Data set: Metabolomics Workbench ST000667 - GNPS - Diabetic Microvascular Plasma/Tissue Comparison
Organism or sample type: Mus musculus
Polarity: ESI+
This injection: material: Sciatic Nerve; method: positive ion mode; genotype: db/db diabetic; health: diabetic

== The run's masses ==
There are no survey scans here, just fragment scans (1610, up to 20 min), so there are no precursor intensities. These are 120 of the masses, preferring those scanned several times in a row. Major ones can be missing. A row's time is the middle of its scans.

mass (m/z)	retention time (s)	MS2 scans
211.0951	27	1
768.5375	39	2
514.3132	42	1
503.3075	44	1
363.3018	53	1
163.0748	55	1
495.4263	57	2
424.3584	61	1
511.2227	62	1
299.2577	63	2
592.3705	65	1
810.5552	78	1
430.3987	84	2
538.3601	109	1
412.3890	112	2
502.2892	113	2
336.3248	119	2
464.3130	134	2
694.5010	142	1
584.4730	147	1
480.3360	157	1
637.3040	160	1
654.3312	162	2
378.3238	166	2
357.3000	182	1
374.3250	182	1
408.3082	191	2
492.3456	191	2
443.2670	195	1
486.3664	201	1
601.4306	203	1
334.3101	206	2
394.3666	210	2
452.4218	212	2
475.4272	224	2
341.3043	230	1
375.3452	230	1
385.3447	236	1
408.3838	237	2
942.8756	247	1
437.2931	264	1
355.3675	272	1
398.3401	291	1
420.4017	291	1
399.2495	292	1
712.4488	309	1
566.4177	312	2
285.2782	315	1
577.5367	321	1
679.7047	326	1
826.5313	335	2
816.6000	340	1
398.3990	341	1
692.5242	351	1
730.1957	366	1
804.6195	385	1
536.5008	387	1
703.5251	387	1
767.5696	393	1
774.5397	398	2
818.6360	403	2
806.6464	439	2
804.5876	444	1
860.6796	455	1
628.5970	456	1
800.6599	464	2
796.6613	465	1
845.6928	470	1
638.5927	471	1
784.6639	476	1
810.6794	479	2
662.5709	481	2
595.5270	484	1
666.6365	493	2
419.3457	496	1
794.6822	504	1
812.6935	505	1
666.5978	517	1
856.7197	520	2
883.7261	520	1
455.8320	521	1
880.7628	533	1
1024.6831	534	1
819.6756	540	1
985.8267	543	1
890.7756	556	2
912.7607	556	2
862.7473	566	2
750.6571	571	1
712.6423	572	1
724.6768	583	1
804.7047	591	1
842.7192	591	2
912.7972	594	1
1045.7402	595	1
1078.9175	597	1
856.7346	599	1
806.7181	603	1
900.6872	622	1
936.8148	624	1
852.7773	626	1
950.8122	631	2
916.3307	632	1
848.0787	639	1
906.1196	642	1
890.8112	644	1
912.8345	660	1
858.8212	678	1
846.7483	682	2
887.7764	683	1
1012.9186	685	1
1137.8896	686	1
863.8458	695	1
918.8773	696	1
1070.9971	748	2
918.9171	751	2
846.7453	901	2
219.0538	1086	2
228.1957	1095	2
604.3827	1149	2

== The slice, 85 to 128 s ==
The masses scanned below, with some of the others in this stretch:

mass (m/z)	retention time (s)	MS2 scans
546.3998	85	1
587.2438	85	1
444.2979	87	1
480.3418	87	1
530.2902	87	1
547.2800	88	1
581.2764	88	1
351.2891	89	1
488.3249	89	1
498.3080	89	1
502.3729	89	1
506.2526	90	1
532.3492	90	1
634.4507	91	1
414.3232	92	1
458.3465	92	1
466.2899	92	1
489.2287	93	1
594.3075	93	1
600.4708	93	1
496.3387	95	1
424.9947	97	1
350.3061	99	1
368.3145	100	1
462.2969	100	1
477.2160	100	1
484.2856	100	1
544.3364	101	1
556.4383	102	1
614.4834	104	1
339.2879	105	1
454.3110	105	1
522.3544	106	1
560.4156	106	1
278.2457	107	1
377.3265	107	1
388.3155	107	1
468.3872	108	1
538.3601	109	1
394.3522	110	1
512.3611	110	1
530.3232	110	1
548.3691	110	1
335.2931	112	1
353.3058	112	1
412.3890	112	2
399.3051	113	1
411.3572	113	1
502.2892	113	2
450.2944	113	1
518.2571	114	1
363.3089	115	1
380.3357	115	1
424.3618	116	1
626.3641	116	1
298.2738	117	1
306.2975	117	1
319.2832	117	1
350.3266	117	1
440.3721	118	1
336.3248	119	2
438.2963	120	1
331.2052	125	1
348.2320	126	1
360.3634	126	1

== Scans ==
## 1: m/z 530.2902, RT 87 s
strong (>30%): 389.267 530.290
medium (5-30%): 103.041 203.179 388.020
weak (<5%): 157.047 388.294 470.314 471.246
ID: Composition C26H45NO8P+; not identified further. Likely class: Glycerophospholipids.
Peaks:
  203.179: C15H23+
  389.267: C24H37O4+
  530.290: precursor

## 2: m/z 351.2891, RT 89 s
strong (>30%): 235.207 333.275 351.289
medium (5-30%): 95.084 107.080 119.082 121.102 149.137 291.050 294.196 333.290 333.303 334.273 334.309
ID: Best ion formula, uncertain: C22H39O3+.

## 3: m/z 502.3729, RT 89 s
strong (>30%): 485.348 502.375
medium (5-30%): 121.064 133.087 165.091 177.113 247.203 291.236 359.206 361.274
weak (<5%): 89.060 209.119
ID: Likely formula C27H48O7 ([M+NH4]+, ion C27H52NO7+). Likely class: Benzene and substituted derivatives.
Possible structures for C27H48O7 [M+NH4]+ (probability):
  CCCCCCC(C)(C)c1ccc(OCCOCCOCCOCCOCCOCCO)cc1, p=0.13
  CCCCCCCCCc1ccc(OCCOCCOCCOCCOCCOCCO)cc1, p=0.12
  none of these, p=0.75
Peaks:
  121.064: C8H9O+
  165.091: C10H13O2+
  209.119: C12H17O3+
  359.206: C18H31O7+
  485.348: C27H49O7+ (loss of NH3)
  502.375: precursor

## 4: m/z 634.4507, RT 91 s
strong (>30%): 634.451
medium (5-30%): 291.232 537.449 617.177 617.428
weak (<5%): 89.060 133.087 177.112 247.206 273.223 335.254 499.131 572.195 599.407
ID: [M+NH4]+ of C33H60O10, probably Nonoxynol-9, CCCCCCCCCc1ccc(OCCOCCOCCOCCOCCOCCOCCOCCOCCO)cc1. Likely class: Phenol ethers.
Possible structures for C33H60O10 [M+NH4]+ (probability):
  Nonoxynol-9, CCCCCCCCCc1ccc(OCCOCCOCCOCCOCCOCCOCCOCCOCCO)cc1, p=0.70
  CCC(C)CCC(CC)c1ccc(OCCOCCOCCOCCOCCOCCOCCOCCOCCO)cc1, p=0.06
  CCC(C)CC(C)(CC)c1ccc(OCCOCCOCCOCCOCCOCCOCCOCCOCCO)cc1, p=0.05
  CCCCCCC(C)(C)c1ccc(OCCOCCOCCOCCOCCOCCOCCOCCOCCO)cc1, p=0.04
  none of these, p=0.15
Peaks:
  89.060: C4H9O2+ (piece *CCOCCO)
  133.087: C6H13O3+ (piece *CCOCCOCCO)
  177.112: C8H17O4+ (piece *CCOCCOCCOCCO)
  247.206: C17H27O+ (piece *CCOc1ccc(CCCCCCCCC)cc1)
  273.223: C19H29O+
  291.232: C19H31O2+ (piece *CCOCCOc1ccc(CCCCCCCCC)cc1)
  617.428: C33H61O10+ (loss of NH3)
  634.451: precursor

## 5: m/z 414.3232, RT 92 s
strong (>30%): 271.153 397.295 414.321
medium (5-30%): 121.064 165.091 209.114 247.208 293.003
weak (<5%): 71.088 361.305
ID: Likely formula C23H40O5 ([M+NH4]+, ion C23H44NO5+).
Possible structures for C23H40O5 [M+NH4]+ (probability):
  CCCCCCC(C)(C)c1ccc(OCCOCCOCCOCCO)cc1, p=0.43
  nonoxynol 4, CCCCCCCCCc1ccc(OCCOCCOCCOCCO)cc1, p=0.14
  CCCCCC(C)(CC)c1ccc(OCCOCCOCCOCCO)cc1, p=0.03
  none of these, p=0.40
Peaks:
  121.064: C8H9O+
  165.091: C10H13O2+
  271.153: C14H23O5+
  397.295: C23H41O5+ (loss of NH3)
  414.321: precursor

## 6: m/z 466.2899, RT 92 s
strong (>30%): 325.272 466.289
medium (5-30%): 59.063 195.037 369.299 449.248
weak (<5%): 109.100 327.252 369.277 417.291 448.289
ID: Lipid: LPE 17:1 (C22H44NO7P, [M+H]+). Double-bond position and branching are not determined.
Peaks:
  325.272: C20H37O3+
  327.252: C19H35O4+
  369.277: C18H42O5P+ (loss of C4H3NO2)
  369.299: C22H41O4+ (loss of H4NO3P)
  466.289: precursor

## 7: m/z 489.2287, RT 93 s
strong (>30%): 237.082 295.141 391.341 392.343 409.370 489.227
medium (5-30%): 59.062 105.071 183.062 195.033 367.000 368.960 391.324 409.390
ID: By mass alone: 105.071 C8H9+, 59.062 C2H7N2+.

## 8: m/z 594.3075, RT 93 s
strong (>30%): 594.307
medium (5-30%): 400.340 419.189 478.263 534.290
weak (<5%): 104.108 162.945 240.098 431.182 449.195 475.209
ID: Losses from the precursor: C2H4O2 to 534.290. By mass alone: 104.108 C5H14NO+.

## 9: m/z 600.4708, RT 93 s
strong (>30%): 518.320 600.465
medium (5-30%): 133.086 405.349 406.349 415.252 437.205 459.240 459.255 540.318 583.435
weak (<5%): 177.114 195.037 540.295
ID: Best ion formula, uncertain: C30H66NO10+. This scan alone may not settle the call.

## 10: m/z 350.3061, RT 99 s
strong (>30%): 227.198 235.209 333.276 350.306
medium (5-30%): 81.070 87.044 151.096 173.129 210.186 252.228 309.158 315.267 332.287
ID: By mass alone: 87.044 C4H7O2+, 81.070 C6H9+.

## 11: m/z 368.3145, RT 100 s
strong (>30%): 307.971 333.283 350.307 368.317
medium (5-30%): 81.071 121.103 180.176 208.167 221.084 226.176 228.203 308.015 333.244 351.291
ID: Composition C22H42NO3+; not identified further.

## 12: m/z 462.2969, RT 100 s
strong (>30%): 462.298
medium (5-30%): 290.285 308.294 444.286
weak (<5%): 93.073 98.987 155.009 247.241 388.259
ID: Tentatively the lipid LPE O-18:3 (C23H44NO6P, [M+H]+). This ion alone may not settle the call.
Peaks:
  247.241: C18H31+
  290.285: C20H36N+
  308.294: C20H38NO+
  388.259: C20H39NO4P+ (loss of C3H6O2)
  444.286: C23H43NO5P+ (loss of H2O)
  462.298: precursor

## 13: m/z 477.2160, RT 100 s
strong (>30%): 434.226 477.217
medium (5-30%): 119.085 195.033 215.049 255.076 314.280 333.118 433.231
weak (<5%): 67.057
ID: Best ion formula, uncertain: C22H39O7P2+. This scan alone may not settle the call.

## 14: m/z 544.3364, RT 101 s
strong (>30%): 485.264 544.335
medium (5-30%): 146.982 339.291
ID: Likely formula C26H52NO7P ([M+Na]+, ion C26H52NNaO7P+). Likely class: Glycerophospholipids.
Peaks:
  146.982: C2H5NaO4P+
  339.291: C21H39O3+
  485.264: C23H43NaO7P+ (loss of C3H9N)
  544.335: precursor

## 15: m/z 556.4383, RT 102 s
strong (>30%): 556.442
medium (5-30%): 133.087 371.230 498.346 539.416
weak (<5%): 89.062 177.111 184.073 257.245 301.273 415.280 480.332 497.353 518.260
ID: Composition C28H62NO9+; not identified further. Likely class: Organooxygen compounds.
Peaks:
  133.087: C6H13O3+
  301.273: C18H37O3+
  371.230: C16H35O9+
  539.416: C28H59O9+ (loss of NH3)
  556.442: precursor

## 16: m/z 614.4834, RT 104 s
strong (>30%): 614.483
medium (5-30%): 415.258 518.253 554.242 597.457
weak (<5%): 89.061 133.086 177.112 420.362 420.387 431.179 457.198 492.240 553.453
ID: Best ion formula, uncertain: C31H68NO10+. This scan alone may not settle the call.
Possible structures for C31H64O10 [M+NH4]+ (probability):
  CCCCCCCCCCCCCOCCOCCOCCOCCOCCOCCOCCOCCOCCO, p=0.07
  CC(C)CCCCCCCCCCOCCOCCOCCOCCOCCOCCOCCOCCOCCO, p=0.03
  CCCCCCCCCCCC(C)OCCOCCOCCOCCOCCOCCOCCOCCOCCO (in silico), p=0.03
  none of these, p=0.87
Peaks:
  89.061: C4H9O2+
  133.086: C6H13O3+
  177.112: C8H17O4+
  415.258: C18H39O10+
  597.457: C31H65O10+ (loss of NH3)
  614.483: precursor

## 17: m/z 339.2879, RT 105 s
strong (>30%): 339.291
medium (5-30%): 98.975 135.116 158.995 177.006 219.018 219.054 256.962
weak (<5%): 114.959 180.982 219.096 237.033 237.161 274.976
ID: Best ion formula, uncertain: C21H39O3+.

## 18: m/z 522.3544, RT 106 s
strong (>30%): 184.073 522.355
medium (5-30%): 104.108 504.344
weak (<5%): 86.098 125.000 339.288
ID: Comes out with scan 14, and the two masses fit one molecule, C26H52NO7P, as [M+Na]+ there and [M+H]+ here. [M+H]+ of LPC 18:1, C26H52NO7P (rule-based lipid annotation).
Peaks:
  86.098: C5H12N+
  104.108: C5H14NO+
  125.000: C2H6O4P+
  184.073: C5H15NO4P+
  339.288: C21H39O3+
  504.344: C26H51NO6P+ (loss of H2O)
  522.355: precursor

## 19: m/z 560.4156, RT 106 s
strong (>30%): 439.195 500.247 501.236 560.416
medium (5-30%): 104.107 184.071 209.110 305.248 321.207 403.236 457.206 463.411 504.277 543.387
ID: Composition C30H58NO8+; not identified further.

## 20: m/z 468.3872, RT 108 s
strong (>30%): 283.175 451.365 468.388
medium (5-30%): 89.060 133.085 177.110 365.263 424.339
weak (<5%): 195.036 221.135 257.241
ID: Likely formula C24H50O7 ([M+NH4]+, ion C24H54NO7+). Likely class: Organooxygen compounds.
Possible structures for C24H50O7 [M+NH4]+ (probability):
  Hexaethylene glycol monododecyl ether, CCCCCCCCCCCCOCCOCCOCCOCCOCCOCCO, p=0.45
  CCCCCCCCCCC(C)OCCOCCOCCOCCOCCOCCO (in silico), p=0.04
  CCCCCCCC(CCCC)OCCOCCOCCOCCOCCOCCO, p=0.03
  none of these, p=0.48
Peaks:
  283.175: C12H27O7+
  451.365: C24H51O7+ (loss of NH3)
  468.388: precursor

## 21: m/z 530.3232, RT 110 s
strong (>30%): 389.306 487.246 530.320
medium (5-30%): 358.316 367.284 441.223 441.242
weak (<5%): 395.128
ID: Level 3: LPE 22:4 | C27H48NO7P | [M+H]+.
Peaks:
  367.284: C22H39O4+
  389.306: C25H41O3+
  441.242: C23H38O6P+ (loss of C4H11NO)
  530.320: precursor

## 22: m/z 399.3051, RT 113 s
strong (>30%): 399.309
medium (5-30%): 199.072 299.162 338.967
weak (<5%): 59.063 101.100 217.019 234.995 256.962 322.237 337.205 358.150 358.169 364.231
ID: Composition C21H44NaO5+; not identified further. This ion alone may not settle the call.

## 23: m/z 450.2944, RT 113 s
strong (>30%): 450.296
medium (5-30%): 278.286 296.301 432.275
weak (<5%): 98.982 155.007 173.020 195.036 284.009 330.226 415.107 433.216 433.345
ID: Best ion formula, uncertain: C22H45NO6P+.

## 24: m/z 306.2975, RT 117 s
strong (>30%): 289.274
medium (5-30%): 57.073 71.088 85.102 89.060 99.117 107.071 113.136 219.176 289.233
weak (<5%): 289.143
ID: Losses from the precursor: NH3 to 289.274. By mass alone: 99.117 C7H15+, 89.060 C4H9O2+, 85.102 C6H13+.

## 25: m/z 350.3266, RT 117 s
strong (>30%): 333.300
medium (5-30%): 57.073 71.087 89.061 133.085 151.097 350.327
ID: [M+NH4]+ of C19H40O4; a weak lead is 2-[2-(2-tridecoxyethoxy)ethoxy]ethanol, CCCCCCCCCCCCCOCCOCCOCCO or something close to it.
Possible structures for C19H40O4 [M+NH4]+ (probability):
  2-[2-(2-tridecoxyethoxy)ethoxy]ethanol, CCCCCCCCCCCCCOCCOCCOCCO, p=0.35
  2-[2-[2-(11-methyldodecoxy)ethoxy]ethoxy]ethanol, CC(C)CCCCCCCCCCOCCOCCOCCO, p=0.05
  none of these, p=0.60
Peaks:
  71.087: C5H11+
  151.097: C6H15O4+
  333.300: C19H41O4+ (loss of NH3)
  350.327: precursor

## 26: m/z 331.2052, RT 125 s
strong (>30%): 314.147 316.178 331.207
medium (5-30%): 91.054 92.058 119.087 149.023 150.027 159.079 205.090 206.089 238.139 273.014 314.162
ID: Composition C24H27O+; not identified further. This ion alone may not settle the call. Much of the strong signal is not assigned to this ion.

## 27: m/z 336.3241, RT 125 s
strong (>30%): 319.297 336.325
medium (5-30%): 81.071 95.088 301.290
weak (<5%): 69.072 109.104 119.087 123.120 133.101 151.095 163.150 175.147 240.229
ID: Losses from the precursor: H2O + NH3 to 301.290. By mass alone: 81.071 C6H9+.

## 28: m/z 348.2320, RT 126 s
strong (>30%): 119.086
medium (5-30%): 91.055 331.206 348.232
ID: Likely formula C24H26O ([M+NH4]+, ion C24H30NO+).
Possible structures for C24H26O [M+NH4]+ (probability):
  2,4-Bis(1-methyl-1-phenylethyl)phenol, CC(C)(c1ccccc1)c1ccc(O)c(C(C)(C)c2ccccc2)c1, p=0.18
  3,5-bis(2-phenylpropan-2-yl)phenol, CC(C)(c1ccccc1)c1cc(O)cc(C(C)(C)c2ccccc2)c1, p=0.03
  none of these, p=0.79
Peaks:
  91.055: C7H7+
  119.086: C9H11+
  331.206: C24H27O+ (loss of NH3)
  348.232: precursor

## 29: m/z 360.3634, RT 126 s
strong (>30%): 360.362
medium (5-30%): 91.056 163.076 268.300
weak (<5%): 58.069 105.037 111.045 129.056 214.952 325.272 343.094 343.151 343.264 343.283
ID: Composition C25H46N+; not identified further.

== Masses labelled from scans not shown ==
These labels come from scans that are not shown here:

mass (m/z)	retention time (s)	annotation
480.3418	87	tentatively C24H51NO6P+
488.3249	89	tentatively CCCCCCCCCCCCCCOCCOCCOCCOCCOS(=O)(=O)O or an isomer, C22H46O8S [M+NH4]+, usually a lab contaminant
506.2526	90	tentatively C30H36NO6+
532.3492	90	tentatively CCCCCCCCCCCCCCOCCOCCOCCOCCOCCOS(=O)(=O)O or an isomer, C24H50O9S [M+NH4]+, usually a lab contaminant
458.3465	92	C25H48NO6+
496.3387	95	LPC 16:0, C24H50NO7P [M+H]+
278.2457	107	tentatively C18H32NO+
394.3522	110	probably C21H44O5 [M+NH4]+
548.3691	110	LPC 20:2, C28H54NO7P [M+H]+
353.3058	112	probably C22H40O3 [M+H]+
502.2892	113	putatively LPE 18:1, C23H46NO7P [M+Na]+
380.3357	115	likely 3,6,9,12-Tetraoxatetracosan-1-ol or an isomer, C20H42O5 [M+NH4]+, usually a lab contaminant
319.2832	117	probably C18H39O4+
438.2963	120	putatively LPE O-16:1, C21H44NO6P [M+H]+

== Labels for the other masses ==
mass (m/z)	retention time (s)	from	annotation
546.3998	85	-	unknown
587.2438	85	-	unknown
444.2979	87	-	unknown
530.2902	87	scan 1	C26H45NO8P+
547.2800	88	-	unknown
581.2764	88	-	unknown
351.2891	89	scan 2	tentatively C22H39O3+
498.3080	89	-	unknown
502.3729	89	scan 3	probably C27H48O7 [M+NH4]+
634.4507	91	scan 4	likely Nonoxynol-9, C33H60O10 [M+NH4]+, usually a lab contaminant
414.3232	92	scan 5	probably C23H40O5 [M+NH4]+
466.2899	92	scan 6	LPE 17:1, C22H44NO7P [M+H]+
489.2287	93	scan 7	unknown
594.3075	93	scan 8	unknown
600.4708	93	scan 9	tentatively C30H66NO10+
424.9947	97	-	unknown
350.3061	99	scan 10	unknown
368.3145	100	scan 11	probably C22H42NO3+
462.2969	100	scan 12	tentatively LPE O-18:3, C23H44NO6P [M+H]+
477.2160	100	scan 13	tentatively C22H39O7P2+
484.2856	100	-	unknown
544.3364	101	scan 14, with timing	probably [M+Na]+ of the molecule that gives 522.3544 (LPC 18:1)
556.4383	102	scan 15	C28H62NO9+
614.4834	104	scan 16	tentatively C31H68NO10+
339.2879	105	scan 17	tentatively C21H39O3+
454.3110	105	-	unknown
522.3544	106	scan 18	LPC 18:1, C26H52NO7P [M+H]+
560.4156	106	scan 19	probably C30H58NO8+
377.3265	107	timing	probably [M+H]+ of the molecule that gives 394.3522 (C21H44O5)
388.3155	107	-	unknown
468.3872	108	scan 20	probably C24H50O7 [M+NH4]+
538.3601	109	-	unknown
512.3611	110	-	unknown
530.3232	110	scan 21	LPE 22:4, C27H48NO7P [M+H]+
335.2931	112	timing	probably [M+H-H2O]+ of the molecule that gives 353.3058 (C22H40O3)
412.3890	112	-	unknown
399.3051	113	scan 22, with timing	probably [M+Na]+ of the molecule that gives 394.3522 (C21H44O5)
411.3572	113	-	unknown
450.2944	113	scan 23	tentatively C22H45NO6P+
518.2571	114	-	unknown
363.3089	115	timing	probably [M+H]+ of the molecule that gives 380.3357 (likely 3,6,9,12-Tetraoxatetracosan-1-ol or an isomer), usually a lab contaminant
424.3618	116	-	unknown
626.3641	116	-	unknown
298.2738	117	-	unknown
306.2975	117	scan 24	unknown
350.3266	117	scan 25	tentatively 2-[2-(2-tridecoxyethoxy)ethoxy]ethanol or an isomer, C19H40O4 [M+NH4]+, usually a lab contaminant
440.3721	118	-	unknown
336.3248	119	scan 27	unknown
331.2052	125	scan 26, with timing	probably [M+H]+ of the molecule that gives 348.2320 (C24H26O)
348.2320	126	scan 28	probably C24H26O [M+NH4]+
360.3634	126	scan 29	probably C25H46N+

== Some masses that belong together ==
- At 106 s, 2 masses probably come from one molecule, LPC 18:1 (C26H52NO7P): 522.3544 [M+H]+ and 544.3364 [M+Na]+.
- At 110 s, 3 masses probably come from one molecule, C21H44O5: 394.3522 [M+NH4]+, 377.3265 [M+H]+ and 399.3051 [M+Na]+.
- At 112 s, 2 masses probably come from one molecule, C22H40O3: 353.3058 [M+H]+ and 335.2931 [M+H-H2O]+.
- At 115 s, 2 masses probably come from one molecule, likely 3,6,9,12-Tetraoxatetracosan-1-ol or an isomer (C20H42O5), usually a lab contaminant: 380.3357 [M+NH4]+ and 363.3089 [M+H]+.
- At 126 s, 2 masses probably come from one molecule, C24H26O: 348.2320 [M+NH4]+ and 331.2052 [M+H]+.